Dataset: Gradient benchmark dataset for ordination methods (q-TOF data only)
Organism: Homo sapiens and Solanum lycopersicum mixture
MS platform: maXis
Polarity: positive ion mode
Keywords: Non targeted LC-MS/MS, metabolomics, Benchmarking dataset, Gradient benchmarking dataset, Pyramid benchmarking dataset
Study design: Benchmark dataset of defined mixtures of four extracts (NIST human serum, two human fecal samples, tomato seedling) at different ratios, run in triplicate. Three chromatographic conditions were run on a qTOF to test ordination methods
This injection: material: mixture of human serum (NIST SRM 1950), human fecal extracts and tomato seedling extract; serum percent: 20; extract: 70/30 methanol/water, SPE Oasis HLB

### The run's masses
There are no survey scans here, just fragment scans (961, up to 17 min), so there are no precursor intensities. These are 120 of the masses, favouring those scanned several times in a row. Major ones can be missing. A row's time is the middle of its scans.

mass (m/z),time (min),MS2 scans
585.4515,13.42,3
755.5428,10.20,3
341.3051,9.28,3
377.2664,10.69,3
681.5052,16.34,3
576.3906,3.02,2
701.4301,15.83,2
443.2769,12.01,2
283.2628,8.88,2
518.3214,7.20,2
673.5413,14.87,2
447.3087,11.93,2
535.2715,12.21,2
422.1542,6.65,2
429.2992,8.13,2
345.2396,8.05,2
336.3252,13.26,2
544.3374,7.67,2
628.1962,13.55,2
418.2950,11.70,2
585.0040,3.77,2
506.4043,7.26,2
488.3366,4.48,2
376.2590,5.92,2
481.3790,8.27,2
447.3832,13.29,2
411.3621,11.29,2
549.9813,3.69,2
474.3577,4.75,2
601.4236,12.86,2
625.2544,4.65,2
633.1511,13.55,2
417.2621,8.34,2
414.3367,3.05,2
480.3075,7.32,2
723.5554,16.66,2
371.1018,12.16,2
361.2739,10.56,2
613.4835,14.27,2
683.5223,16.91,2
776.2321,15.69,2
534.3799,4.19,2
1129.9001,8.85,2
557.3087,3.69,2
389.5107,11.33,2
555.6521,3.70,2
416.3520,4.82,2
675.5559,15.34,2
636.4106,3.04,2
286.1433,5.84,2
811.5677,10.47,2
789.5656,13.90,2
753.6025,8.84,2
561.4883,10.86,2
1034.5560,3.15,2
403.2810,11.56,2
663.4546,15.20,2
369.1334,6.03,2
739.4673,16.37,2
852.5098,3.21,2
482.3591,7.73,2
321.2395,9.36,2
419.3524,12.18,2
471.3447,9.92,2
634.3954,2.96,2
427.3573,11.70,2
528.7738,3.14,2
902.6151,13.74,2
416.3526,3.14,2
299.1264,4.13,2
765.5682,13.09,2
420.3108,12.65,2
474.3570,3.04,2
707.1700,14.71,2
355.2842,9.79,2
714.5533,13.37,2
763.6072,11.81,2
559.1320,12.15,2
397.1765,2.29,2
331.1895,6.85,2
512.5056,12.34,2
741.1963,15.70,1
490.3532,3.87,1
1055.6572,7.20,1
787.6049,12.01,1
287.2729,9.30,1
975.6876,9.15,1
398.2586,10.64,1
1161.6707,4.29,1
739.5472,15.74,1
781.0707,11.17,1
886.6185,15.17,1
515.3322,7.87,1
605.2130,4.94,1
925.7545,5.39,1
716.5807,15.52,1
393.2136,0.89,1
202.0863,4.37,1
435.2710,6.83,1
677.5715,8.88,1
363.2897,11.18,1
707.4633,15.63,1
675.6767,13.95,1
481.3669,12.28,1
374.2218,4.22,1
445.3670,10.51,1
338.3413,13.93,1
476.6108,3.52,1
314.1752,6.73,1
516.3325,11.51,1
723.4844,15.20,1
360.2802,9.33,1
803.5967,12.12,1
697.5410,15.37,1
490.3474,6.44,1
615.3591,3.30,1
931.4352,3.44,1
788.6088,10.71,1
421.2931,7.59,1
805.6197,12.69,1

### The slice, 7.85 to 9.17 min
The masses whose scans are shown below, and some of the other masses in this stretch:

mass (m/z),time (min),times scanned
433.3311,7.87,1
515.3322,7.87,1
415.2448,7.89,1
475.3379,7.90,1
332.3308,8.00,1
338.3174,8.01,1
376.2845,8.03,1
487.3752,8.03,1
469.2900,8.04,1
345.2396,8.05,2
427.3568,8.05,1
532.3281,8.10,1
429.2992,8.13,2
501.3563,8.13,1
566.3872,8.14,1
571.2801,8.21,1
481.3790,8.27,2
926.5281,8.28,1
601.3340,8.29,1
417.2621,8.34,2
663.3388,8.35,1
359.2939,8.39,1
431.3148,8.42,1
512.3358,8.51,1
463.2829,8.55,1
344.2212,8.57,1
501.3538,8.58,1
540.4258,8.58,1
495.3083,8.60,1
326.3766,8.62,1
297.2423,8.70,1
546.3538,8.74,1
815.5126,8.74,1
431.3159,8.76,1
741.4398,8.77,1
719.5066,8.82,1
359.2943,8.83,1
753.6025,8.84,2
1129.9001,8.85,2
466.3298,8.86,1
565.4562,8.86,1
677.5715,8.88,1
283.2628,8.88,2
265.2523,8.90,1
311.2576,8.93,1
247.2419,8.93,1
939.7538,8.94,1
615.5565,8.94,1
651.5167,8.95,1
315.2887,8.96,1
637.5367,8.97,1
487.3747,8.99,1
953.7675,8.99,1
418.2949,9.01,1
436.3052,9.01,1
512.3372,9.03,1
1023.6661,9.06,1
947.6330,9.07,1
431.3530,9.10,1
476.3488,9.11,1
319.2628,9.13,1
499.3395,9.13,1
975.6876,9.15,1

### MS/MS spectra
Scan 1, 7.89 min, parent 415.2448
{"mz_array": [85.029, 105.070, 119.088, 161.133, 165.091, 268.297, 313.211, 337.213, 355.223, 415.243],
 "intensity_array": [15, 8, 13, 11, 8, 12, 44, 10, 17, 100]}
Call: Tentative composition C23H36NaO5+. This scan alone may not settle the call. Confidence 0.89.
Peaks: 415.243: precursor | 355.223: C21H32NaO3+ (C2H4O2 lost) | 313.211: C19H30NaO2+ | 165.091: C10H13O2+ | 161.133: C12H17+ | 105.070: C8H9+ | 85.029: C4H5O2+

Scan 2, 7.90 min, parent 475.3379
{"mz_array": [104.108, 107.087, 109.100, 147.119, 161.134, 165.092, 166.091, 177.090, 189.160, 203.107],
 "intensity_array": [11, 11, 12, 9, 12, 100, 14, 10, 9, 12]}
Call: Ion formula C29H47O5+; adduct and structure open. This scan alone may not settle the call. Confidence 0.93.
Peaks: 203.107: C13H15O2+ | 177.090: C11H13O2+ | 165.092: C10H13O2+ | 109.100: C8H13+

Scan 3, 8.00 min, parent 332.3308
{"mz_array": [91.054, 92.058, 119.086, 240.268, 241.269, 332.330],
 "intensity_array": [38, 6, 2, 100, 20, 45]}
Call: [M]+ of C23H42N: Benzyl-dimethyl-tetradecylammonium, CCCCCCCCCCCCCC[N+](C)(C)Cc1ccccc1, or an isomer much like it. Confidence 0.96. Class: Benzene and substituted derivatives.
Peaks: 332.330: precursor | 240.268: C16H34N+ (C7H8 lost) | 91.054: C7H7+
Chance of each structure for C23H42N [M]+: Benzyl-dimethyl-tetradecylammonium, CCCCCCCCCCCCCC[N+](C)(C)Cc1ccccc1, p=49% | none of these, p=51%

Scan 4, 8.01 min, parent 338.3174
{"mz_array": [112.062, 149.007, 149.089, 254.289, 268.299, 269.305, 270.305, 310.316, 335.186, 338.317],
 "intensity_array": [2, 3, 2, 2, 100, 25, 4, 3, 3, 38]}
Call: Tentative formulas, best first: C20H40N3O+ 0.43. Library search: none.

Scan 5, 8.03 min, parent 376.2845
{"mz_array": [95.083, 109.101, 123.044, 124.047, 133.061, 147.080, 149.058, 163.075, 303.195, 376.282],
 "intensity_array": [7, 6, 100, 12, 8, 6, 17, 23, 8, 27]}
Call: Ion formula C23H38NO3+; adduct and structure open. Confidence 0.99. Class: Phenols.
Peaks: 376.282: precursor | 303.195: C19H27O3+ (C4H11N lost) | 163.075: C10H11O2+ | 149.058: C9H9O2+ | 147.080: C10H11O+ | 123.044: C7H7O2+ | 109.101: C8H13+

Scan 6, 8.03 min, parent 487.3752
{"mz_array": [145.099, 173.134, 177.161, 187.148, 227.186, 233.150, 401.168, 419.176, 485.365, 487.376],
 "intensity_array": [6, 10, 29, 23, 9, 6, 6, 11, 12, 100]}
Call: Tentative composition C31H51O4+. This scan alone may not settle the call.

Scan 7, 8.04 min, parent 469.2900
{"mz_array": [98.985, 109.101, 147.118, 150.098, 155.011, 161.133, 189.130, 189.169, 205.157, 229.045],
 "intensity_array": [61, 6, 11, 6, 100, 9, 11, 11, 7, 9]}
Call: Tentative composition C22H46O8P+. Confidence 0.72.
Peaks: 229.045: C6H14O7P+ | 205.157: C14H21O+ | 161.133: C12H17+ | 155.011: C3H8O5P+ | 147.118: C11H15+ | 109.101: C8H13+ | 98.985: H4O4P+

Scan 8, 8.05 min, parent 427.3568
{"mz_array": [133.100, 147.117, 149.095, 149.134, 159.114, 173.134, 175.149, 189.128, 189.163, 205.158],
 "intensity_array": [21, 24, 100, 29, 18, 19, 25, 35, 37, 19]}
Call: C29H47O2+; most likely C29H46O2 as [M+H]+. No structure assigned. Confidence 0.80.
Peaks: 205.158: C14H21O+ | 189.163: C14H21+ | 189.128: C13H17O+ | 175.149: C13H19+ | 149.095: C10H13O+ | 147.117: C11H15+ | 133.100: C10H13+

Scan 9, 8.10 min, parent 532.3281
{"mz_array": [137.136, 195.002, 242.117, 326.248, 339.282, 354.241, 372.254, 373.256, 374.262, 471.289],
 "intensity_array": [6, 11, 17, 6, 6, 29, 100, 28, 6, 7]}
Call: Tentative composition C28H47NNaO7+. This scan alone may not settle the call. Confidence 0.62.
Peaks: 372.254: C23H34NO3+ | 354.241: C21H33NNaO2+ | 326.248: C22H32NO+ | 242.117: C15H16NO2+

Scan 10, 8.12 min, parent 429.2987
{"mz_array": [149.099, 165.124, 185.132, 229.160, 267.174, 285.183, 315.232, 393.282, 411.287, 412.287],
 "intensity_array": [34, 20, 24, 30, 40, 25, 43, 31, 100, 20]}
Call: C27H41O4+; most likely C27H40O4 as [M+H]+. No structure assigned. Confidence 0.88.
Peaks: 411.287: C27H39O3+ (H2O lost) | 315.232: C21H31O2+ | 285.183: C19H25O2+ | 267.174: C19H23O+ | 229.160: C16H21O+ | 185.132: C14H17+

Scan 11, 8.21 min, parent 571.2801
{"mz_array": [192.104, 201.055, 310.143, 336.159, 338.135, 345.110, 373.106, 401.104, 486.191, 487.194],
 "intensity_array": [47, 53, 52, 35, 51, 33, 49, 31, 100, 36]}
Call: [M+H]+ of C34H38N2O6; a weak lead is O=C(C1C=CC(c2ccc3c(c2)OCO3)C(C=Cc2ccc3c(c2)OCO3)C1C(=O)N1CCCCC1)N1CCCCC1 or something close to it. Confidence 0.51. Class: Benzodioxoles.
Peaks: 486.191: C29H28NO6+ (C5H11N lost) | 401.104: C24H17O6+ | 373.106: C23H17O5+ | 336.159: C21H22NO3+ | 310.143: C19H20NO3+ | 201.055: C12H9O3+
Chance of each structure for C34H38N2O6 [M+H]+: O=C(C1C=CC(c2ccc3c(c2)OCO3)C(C=Cc2ccc3c(c2)OCO3)C1C(=O)N1CCCCC1)N1CCCCC1, p=15% | O=C(C1C=CC(c2ccc3c(c2)OCO3)C(C(=O)N2CCCCC2)C1C=Cc1ccc2c(c1)OCO2)N1CCCCC1, p=13% | Pipercyclobutanamide A(rel), O=C(C=CC1C(C=Cc2ccc3c(c2)OCO3)C(C(=O)N2CCCCC2)C1c1ccc2c(c1)OCO2)N1CCCCC1, p=5% | O=C(C=CC1C(c2ccc3c(c2)OCO3)C=CC(C(=O)N2CCCCC2)C1c1ccc2c(c1)OCO2)N1CCCCC1, p=5% | O=C(C1C(C=Cc2ccc3c(c2)OCO3)C(C=Cc2ccc3c(c2)OCO3)C1C(=O)N1CCCCC1)N1CCCCC1, p=3% | none of these, p=59%

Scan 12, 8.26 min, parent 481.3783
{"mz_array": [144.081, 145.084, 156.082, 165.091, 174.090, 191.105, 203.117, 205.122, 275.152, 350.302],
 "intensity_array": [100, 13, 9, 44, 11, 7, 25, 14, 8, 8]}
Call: C31H49N2O2+; most likely C31H48N2O2 as [M+H]+. No structure assigned. Confidence 0.71.
Peaks: 350.302: C22H40NO2+ | 205.122: C13H17O2+ | 203.117: C12H15N2O+ | 174.090: C11H12NO+ | 165.091: C10H13O2+ | 144.081: C10H10N+

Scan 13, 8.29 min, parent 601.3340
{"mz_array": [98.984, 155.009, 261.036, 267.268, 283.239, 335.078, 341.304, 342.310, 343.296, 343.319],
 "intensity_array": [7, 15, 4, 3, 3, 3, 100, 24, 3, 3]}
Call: [M+H]+ of LPI 18:0, C27H53O12P. Confidence 0.95.
Peaks: 341.304: C21H41O3+ | 261.036: C6H14O9P+ | 155.009: C3H8O5P+ | 98.984: H4O4P+

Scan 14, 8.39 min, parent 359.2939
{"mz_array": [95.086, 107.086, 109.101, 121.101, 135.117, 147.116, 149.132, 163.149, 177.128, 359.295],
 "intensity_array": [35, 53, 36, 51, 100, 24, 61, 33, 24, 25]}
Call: Neutral formula C24H40O3 ([M+H-H2O]+); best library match Lithocholic acid, SMILES CC(CCC(=O)O)C1CCC2C3CCC4CC(O)CCC4(C)C3CCC12C. (Lipids and lipid-like molecules / Steroids and steroid derivatives).
Peaks: 359.295: precursor | 177.128: C12H17O+ | 163.149: C12H19+ | 149.132: C11H17+ | 147.116: C11H15+ | 135.117: C10H15+ | 121.101: C9H13+ | 109.101: C8H13+ | 107.086: C8H11+ | 95.086: C7H11+

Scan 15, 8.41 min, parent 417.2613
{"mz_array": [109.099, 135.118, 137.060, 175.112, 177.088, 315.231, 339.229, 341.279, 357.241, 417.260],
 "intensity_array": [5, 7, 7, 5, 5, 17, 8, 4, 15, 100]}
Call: Tentative composition C23H38NaO5+. Confidence 0.54.
Peaks: 417.260: precursor | 177.088: C9H14NaO2+ | 175.112: C12H15O+ | 137.060: C8H9O2+ | 135.118: C10H15+

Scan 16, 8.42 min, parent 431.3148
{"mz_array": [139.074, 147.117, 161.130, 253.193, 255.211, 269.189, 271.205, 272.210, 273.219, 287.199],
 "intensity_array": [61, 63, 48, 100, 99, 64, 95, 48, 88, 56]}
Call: C27H43O4+; most likely C27H42O4 as [M+H]+. No structure assigned. Confidence 0.87.
Peaks: 287.199: C19H27O2+ | 273.219: C19H29O+ | 271.205: C19H27O+ | 269.189: C19H25O+ | 255.211: C19H27+ | 253.193: C19H25+ | 147.117: C11H15+ | 139.074: C8H11O2+

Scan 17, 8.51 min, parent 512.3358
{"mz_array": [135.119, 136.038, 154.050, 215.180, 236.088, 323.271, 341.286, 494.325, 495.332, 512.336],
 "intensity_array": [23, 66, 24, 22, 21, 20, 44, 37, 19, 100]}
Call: Tentative composition C31H46NO5+. This scan alone may not settle the call. Confidence 0.76.
Peaks: 512.336: precursor | 495.332: C31H45NO4+• | 494.325: C31H44NO4+ (H2O lost) | 341.286: C24H37O+ | 323.271: C24H35+ | 215.180: C16H23+ | 154.050: C7H8NO3+ | 136.038: C7H6NO2+
Chance of each structure for C31H45NO5 [M+H]+: CC(CCC(=O)Nc1ccc2c(c1)OCO2)C1CCC2C3C(O)CC4CC(O)CCC4(C)C3CCC12C, p=10% | CC(CCC(=O)Nc1ccc(O)c(C(=O)O)c1)C1CCC2C3C(O)CC4CCCCC4(C)C3CCC12C, p=4% | CC(CCC(=O)OCc1ccc([N+](=O)[O-])cc1)C1CCC2C3CCC4CC(O)CCC4(C)C3CCC12C, p=3% | none of these, p=83%

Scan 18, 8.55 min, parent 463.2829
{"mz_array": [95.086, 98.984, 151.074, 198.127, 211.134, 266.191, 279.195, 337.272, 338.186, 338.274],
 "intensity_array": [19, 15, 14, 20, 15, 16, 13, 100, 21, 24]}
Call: [M+H]+ of C23H43O7P; a weak lead is CCCCCC=CCC=CCCCCCCCC(=O)OCC(O)COP(=O)(O)OCC or something close to it. Confidence 0.68. Class: Glycerophospholipids.
Peaks: 337.272: C21H37O3+ | 279.195: C17H27O3+ | 211.134: C12H19O3+ | 151.074: C9H11O2+ | 98.984: H4O4P+ | 95.086: C7H11+

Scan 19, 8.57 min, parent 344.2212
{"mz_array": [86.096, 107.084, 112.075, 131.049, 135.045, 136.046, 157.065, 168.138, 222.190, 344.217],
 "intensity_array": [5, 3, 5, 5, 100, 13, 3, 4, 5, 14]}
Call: C21H29NO3, seen as [M+H]+. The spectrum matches Piperolein B, O=C(CCCCCCC=Cc1ccc2c(c1)OCO2)N1CCCCC1 (MSI level 2). (Benzodioxoles).
Peaks: 135.045: C8H7O2+ | 131.049: C9H7O+ | 112.075: C6H10NO+ from *C(=O)N1CCCCC1 | 86.096: C5H12N+ from *N1CCCCC1

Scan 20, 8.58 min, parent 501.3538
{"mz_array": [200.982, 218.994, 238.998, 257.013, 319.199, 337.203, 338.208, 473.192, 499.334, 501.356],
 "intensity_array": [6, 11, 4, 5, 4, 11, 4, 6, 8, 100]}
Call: Tentative composition C29H50NaO5+. This ion alone may not settle the call.

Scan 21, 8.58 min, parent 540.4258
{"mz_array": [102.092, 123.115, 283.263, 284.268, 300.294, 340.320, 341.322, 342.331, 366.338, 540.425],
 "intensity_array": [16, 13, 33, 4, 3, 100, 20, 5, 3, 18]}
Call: C31H58NO6+; most likely C31H57NO6 as [M+H]+. No structure assigned. Confidence 0.81. Class: Fatty Acyls.
Peaks: 540.425: precursor | 340.320: C21H42NO2+ | 283.263: C18H35O2+ | 102.092: C5H12NO+
Chance of each structure for C31H57NO6 [M+H]+: CCCCCCCCCCCCCCCC(=O)OCCN1C(C)(C)CC(OC(=O)CCC(=O)O)CC1(C)C (in silico), p=23% | none of these, p=77%

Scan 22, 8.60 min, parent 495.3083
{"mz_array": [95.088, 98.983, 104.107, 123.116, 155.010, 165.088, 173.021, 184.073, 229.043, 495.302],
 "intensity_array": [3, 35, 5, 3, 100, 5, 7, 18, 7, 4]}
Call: C24H48O8P+; most likely C24H47O8P as [M+H]+. No structure assigned. Confidence 0.92. Class: Glycerophospholipids.
Peaks: 495.302: precursor | 173.021: C3H10O6P+ | 155.010: C3H8O5P+ | 98.983: H4O4P+

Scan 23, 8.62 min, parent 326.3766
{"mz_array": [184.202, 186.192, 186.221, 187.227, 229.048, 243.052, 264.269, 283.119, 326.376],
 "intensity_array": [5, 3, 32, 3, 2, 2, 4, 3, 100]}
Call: Likely Didecyl-dimethylammonium, CCCCCCCCCC[N+](C)(C)CCCCCCCCCC or a close isomer (C22H48N, [M]+). Confidence 0.76. Class: Organonitrogen compounds. This scan alone may not settle the call.
Peaks: 326.376: precursor | 186.221: C12H28N+

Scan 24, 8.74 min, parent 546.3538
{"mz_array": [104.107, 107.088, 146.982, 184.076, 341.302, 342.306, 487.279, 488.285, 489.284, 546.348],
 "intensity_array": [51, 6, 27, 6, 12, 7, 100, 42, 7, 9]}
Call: Tentative: LPC 18:0 (C26H54NO7P, [M+Na]+). Class: lysophosphatidylcholine.
Peaks: 546.348: precursor | 487.279: C23H45NaO7P+ (C3H9N lost) | 146.982: C2H5NaO4P+ | 104.107: C5H14NO+

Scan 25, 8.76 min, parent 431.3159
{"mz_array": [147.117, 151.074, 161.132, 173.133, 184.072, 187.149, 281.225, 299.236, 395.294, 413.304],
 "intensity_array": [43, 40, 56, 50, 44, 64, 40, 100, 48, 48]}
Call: Level 3: C27H42O4 | [M+H]+ | Hecogenin or isomer | CC1CCC2(OC1)OC1CC3C4CCC5CC(O)CCC5(C)C4CC(=O)C3(C)C1C2C. Compound class: Lipids and lipid-like molecules > Prenol lipids.
Peaks: 413.304: C27H41O3+ (H2O lost) | 395.294: C27H39O2+ (2 H2O lost) | 299.236: C21H31O+ | 281.225: C21H29+ | 187.149: C14H19+ | 173.133: C13H17+ | 161.132: C12H17+ | 147.117: C11H15+

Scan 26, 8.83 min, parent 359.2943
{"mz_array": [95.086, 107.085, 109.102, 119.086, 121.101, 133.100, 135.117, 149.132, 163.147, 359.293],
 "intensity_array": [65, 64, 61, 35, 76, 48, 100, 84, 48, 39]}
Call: Ion formula C24H39O2+; adduct and structure open. Confidence 1.00. Class: Steroids and steroid derivatives.
Peaks: 359.293: precursor | 163.147: C12H19+ | 149.132: C11H17+ | 135.117: C10H15+ | 133.100: C10H13+ | 121.101: C9H13+ | 119.086: C9H11+ | 109.102: C8H13+ | 107.085: C8H11+ | 95.086: C7H11+

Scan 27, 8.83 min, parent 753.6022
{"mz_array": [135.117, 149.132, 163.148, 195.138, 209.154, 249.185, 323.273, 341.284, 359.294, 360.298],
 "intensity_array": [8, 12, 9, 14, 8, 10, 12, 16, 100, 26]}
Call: Ion formula C48H81O6+; adduct and structure open. Confidence 1.00. Class: Steroids and steroid derivatives.
Peaks: 359.294: C24H39O2+ | 341.284: C24H37O+ | 323.273: C24H35+ | 249.185: C16H25O2+ | 209.154: C13H21O2+ | 195.138: C12H19O2+ | 163.148: C12H19+ | 149.132: C11H17+ | 135.117: C10H15+

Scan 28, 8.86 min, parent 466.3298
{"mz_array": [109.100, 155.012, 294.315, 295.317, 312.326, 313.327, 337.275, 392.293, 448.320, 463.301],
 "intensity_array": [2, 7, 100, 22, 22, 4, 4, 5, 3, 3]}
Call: C23H49NO6P+; most likely C23H48NO6P as [M+H]+. No structure assigned. Confidence 0.97. Class: Glycerophospholipids.
Peaks: 392.293: C20H43NO4P+ (C3H6O2 lost) | 312.326: C20H42NO+ | 294.315: C20H40N+
Chance of each structure for C23H48NO6P [M+H]+: CCCCCCCCC=CCCCCCCCCNCCOP(=O)(O)OCC(O)CO (in silico), p=9% | none of these, p=91%

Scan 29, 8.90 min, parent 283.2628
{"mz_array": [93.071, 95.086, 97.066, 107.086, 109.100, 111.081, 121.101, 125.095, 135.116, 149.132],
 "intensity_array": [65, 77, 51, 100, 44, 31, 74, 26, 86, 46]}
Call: Ion formula C18H35O2+; adduct and structure open. Confidence 1.00. Class: Fatty Acyls.
Peaks: 149.132: C11H17+ | 135.116: C10H15+ | 125.095: C8H13O+ | 121.101: C9H13+ | 111.081: C7H11O+ | 109.100: C8H13+ | 107.086: C8H11+ | 97.066: C6H9O+ | 95.086: C7H11+ | 93.071: C7H9+

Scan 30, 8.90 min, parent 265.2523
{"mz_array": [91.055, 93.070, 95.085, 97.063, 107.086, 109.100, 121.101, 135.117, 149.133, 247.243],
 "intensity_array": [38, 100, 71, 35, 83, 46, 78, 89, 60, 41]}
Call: Ion formula C18H33O+; adduct and structure open. Confidence 1.00.
Peaks: 247.243: C18H31+ (H2O lost) | 149.133: C11H17+ | 135.117: C10H15+ | 121.101: C9H13+ | 109.100: C8H13+ | 107.086: C8H11+ | 95.085: C7H11+ | 93.070: C7H9+

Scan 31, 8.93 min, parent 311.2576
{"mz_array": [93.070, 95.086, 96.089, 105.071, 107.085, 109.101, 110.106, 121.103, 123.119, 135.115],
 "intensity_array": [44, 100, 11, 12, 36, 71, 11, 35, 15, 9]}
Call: Ion formula C19H35O3+; adduct and structure open. Confidence 1.00. Class: Fatty Acyls.
Peaks: 109.101: C8H13+ | 107.085: C8H11+ | 95.086: C7H11+ | 93.070: C7H9+

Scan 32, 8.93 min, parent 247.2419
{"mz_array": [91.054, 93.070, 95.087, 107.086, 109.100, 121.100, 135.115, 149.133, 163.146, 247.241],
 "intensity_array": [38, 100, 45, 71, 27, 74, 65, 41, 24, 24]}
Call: Ion formula C18H31+; adduct and structure open. Confidence 1.00.
Peaks: 247.241: precursor | 149.133: C11H17+ (C7H14 lost) | 121.100: C9H13+ | 109.100: C8H13+ | 107.086: C8H11+ | 93.070: C7H9+ | 91.054: C7H7+

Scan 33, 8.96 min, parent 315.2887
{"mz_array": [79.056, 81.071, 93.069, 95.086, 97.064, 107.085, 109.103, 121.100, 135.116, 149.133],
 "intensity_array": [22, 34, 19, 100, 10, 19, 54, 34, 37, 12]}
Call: C19H39O3+; most likely C19H38O3 as [M+H]+. No structure assigned. Confidence 0.93.
Peaks: 149.133: C11H17+ | 135.116: C10H15+ | 121.100: C9H13+ | 107.085: C8H11+ | 97.064: C6H9O+ | 95.086: C7H11+ | 93.069: C7H9+ | 81.071: C6H9+

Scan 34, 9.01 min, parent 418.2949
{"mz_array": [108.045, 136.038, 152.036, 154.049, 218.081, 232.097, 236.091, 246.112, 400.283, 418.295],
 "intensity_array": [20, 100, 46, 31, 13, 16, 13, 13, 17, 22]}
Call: C25H40NO4+; most likely C25H39NO4 as [M+H]+. No structure assigned. Confidence 0.96. Class: Benzene and substituted derivatives.
Peaks: 418.295: precursor | 400.283: C25H38NO3+ (H2O lost) | 246.112: C14H16NO3+ | 236.091: C12H14NO4+ | 232.097: C13H14NO3+ | 218.081: C12H12NO3+ | 154.049: C7H8NO3+ | 136.038: C7H6NO2+ | 108.045: C6H6NO+

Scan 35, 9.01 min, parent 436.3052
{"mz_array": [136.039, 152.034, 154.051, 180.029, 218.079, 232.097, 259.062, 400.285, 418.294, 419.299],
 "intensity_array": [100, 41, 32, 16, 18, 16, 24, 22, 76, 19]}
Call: Ion formula C25H42NO5+; adduct and structure open. Confidence 1.00. Class: Benzene and substituted derivatives.
Peaks: 418.294: C25H40NO4+ (H2O lost) | 400.285: C25H38NO3+ (2 H2O lost) | 232.097: C13H14NO3+ | 180.029: C8H6NO4+ | 154.051: C7H8NO3+ | 152.034: C7H6NO3+ | 136.039: C7H6NO2+

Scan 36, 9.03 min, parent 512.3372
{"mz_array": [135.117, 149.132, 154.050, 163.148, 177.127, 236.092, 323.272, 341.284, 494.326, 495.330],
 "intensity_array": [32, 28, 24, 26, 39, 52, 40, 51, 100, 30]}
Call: Ion formula C31H46NO5+; adduct and structure open. Confidence 0.98. Class: Steroids and steroid derivatives.
Peaks: 494.326: C31H44NO4+ (H2O lost) | 341.284: C24H37O+ | 323.272: C24H35+ | 236.092: C12H14NO4+ | 177.127: C12H17O+ | 163.148: C12H19+ | 154.050: C7H8NO3+ | 149.132: C11H17+ | 135.117: C10H15+

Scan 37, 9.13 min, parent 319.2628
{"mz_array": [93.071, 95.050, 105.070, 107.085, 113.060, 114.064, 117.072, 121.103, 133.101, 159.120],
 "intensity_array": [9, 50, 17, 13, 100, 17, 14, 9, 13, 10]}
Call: Ion formula C21H35O2+; adduct and structure open. Confidence 0.98.
Peaks: 133.101: C10H13+ | 113.060: C6H9O2+ | 107.085: C8H11+ | 105.070: C8H9+ | 95.050: C6H7O+ | 93.071: C7H9+

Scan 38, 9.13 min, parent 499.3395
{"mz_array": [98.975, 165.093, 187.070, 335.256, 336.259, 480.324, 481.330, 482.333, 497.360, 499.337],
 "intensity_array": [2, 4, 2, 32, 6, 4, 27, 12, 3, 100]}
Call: C29H48NaO5+; most likely C29H48O5 as [M+Na]+. No structure assigned. Confidence 0.98. Class: Prenol lipids.
Peaks: 499.337: precursor | 481.330: C29H46NaO4+ (H2O lost)
Chance of each structure for C29H48O5 [M+Na]+: CC1=C(C)C(=O)C(CCC(C)(O)CCCC(C)CCCC(C)CCCC(C)C(=O)O)=C(C)C1=O, p=20% | Cc1c(C)c2c(c(C)c1O)CCC(C)(CCCC(C)CCCC(C)(O)CCCC(C)C(=O)O)O2 (in silico), p=14% | none of these, p=66%

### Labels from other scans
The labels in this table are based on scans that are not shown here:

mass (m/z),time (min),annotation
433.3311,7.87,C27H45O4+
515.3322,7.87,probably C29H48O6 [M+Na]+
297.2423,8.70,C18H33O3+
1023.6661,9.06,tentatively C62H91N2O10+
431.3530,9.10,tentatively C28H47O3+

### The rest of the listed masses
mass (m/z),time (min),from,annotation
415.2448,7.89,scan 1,tentatively C23H36NaO5+
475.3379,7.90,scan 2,probably C29H47O5+
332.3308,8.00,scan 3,"Benzyl-dimethyl-tetradecylammonium or an isomer, C23H42N [M]+, usually a lab contaminant"
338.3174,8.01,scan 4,unknown
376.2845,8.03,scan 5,C23H38NO3+
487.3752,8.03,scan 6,tentatively C31H51O4+
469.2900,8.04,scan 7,tentatively C22H46O8P+
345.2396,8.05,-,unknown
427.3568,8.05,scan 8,probably C29H46O2 [M+H]+
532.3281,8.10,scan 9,tentatively C28H47NNaO7+
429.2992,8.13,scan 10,probably C27H40O4 [M+H]+
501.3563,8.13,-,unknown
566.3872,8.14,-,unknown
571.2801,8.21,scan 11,"tentatively O=C(C1C=CC(c2ccc3c(c2)OCO3)C(C=Cc2ccc3c(c2)OCO3)C1C(=O)N1CCCCC1)N1CCCCC1 or an isomer, C34H38N2O6 [M+H]+"
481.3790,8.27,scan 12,probably C31H48N2O2 [M+H]+
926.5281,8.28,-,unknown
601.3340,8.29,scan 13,"LPI 18:0, C27H53O12P [M+H]+"
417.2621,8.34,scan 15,tentatively C23H38NaO5+
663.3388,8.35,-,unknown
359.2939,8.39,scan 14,"putatively Lithocholic acid, C24H40O3 [M+H-H2O]+"
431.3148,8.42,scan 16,probably C27H42O4 [M+H]+
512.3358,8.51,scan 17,tentatively C31H46NO5+
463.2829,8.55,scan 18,"tentatively CCCCCC=CCC=CCCCCCCCC(=O)OCC(O)COP(=O)(O)OCC or an isomer, C23H43O7P [M+H]+"
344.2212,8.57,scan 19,"putatively Piperolein B, C21H29NO3 [M+H]+"
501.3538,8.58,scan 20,tentatively C29H50NaO5+
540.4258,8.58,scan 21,probably C31H57NO6 [M+H]+
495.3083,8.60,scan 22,probably C24H47O8P [M+H]+
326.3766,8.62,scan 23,"likely Didecyl-dimethylammonium or an isomer, C22H48N [M]+, usually a lab contaminant"
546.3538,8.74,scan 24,"tentatively LPC 18:0 or an isomer, C26H54NO7P [M+Na]+"
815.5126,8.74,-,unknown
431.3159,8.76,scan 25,"tentatively Hecogenin or an isomer, C27H42O4 [M+H]+"
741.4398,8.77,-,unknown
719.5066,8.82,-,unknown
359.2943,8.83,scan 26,C24H39O2+
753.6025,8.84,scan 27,C48H81O6+
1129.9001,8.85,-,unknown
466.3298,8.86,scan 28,probably C23H48NO6P [M+H]+
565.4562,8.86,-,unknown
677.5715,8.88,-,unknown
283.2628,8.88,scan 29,C18H35O2+
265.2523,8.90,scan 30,C18H33O+
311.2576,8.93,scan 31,C19H35O3+
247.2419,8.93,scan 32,C18H31+
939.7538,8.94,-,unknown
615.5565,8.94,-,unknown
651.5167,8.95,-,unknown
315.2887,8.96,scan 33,probably C19H38O3 [M+H]+
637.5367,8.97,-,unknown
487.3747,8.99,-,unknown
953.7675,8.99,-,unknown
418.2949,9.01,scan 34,probably C25H39NO4 [M+H]+
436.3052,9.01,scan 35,C25H42NO5+
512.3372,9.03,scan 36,C31H46NO5+
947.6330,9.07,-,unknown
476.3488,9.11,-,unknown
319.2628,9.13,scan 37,C21H35O2+
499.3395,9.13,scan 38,probably C29H48O5 [M+Na]+
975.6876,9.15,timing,probably [2M+Na]+ of the molecule that gives 499.3395 (C29H48O5)

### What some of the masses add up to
- At 9.13 min, 2 masses probably come from one molecule, C29H48O5: 499.3395 [M+Na]+ and 975.6876 [2M+Na]+.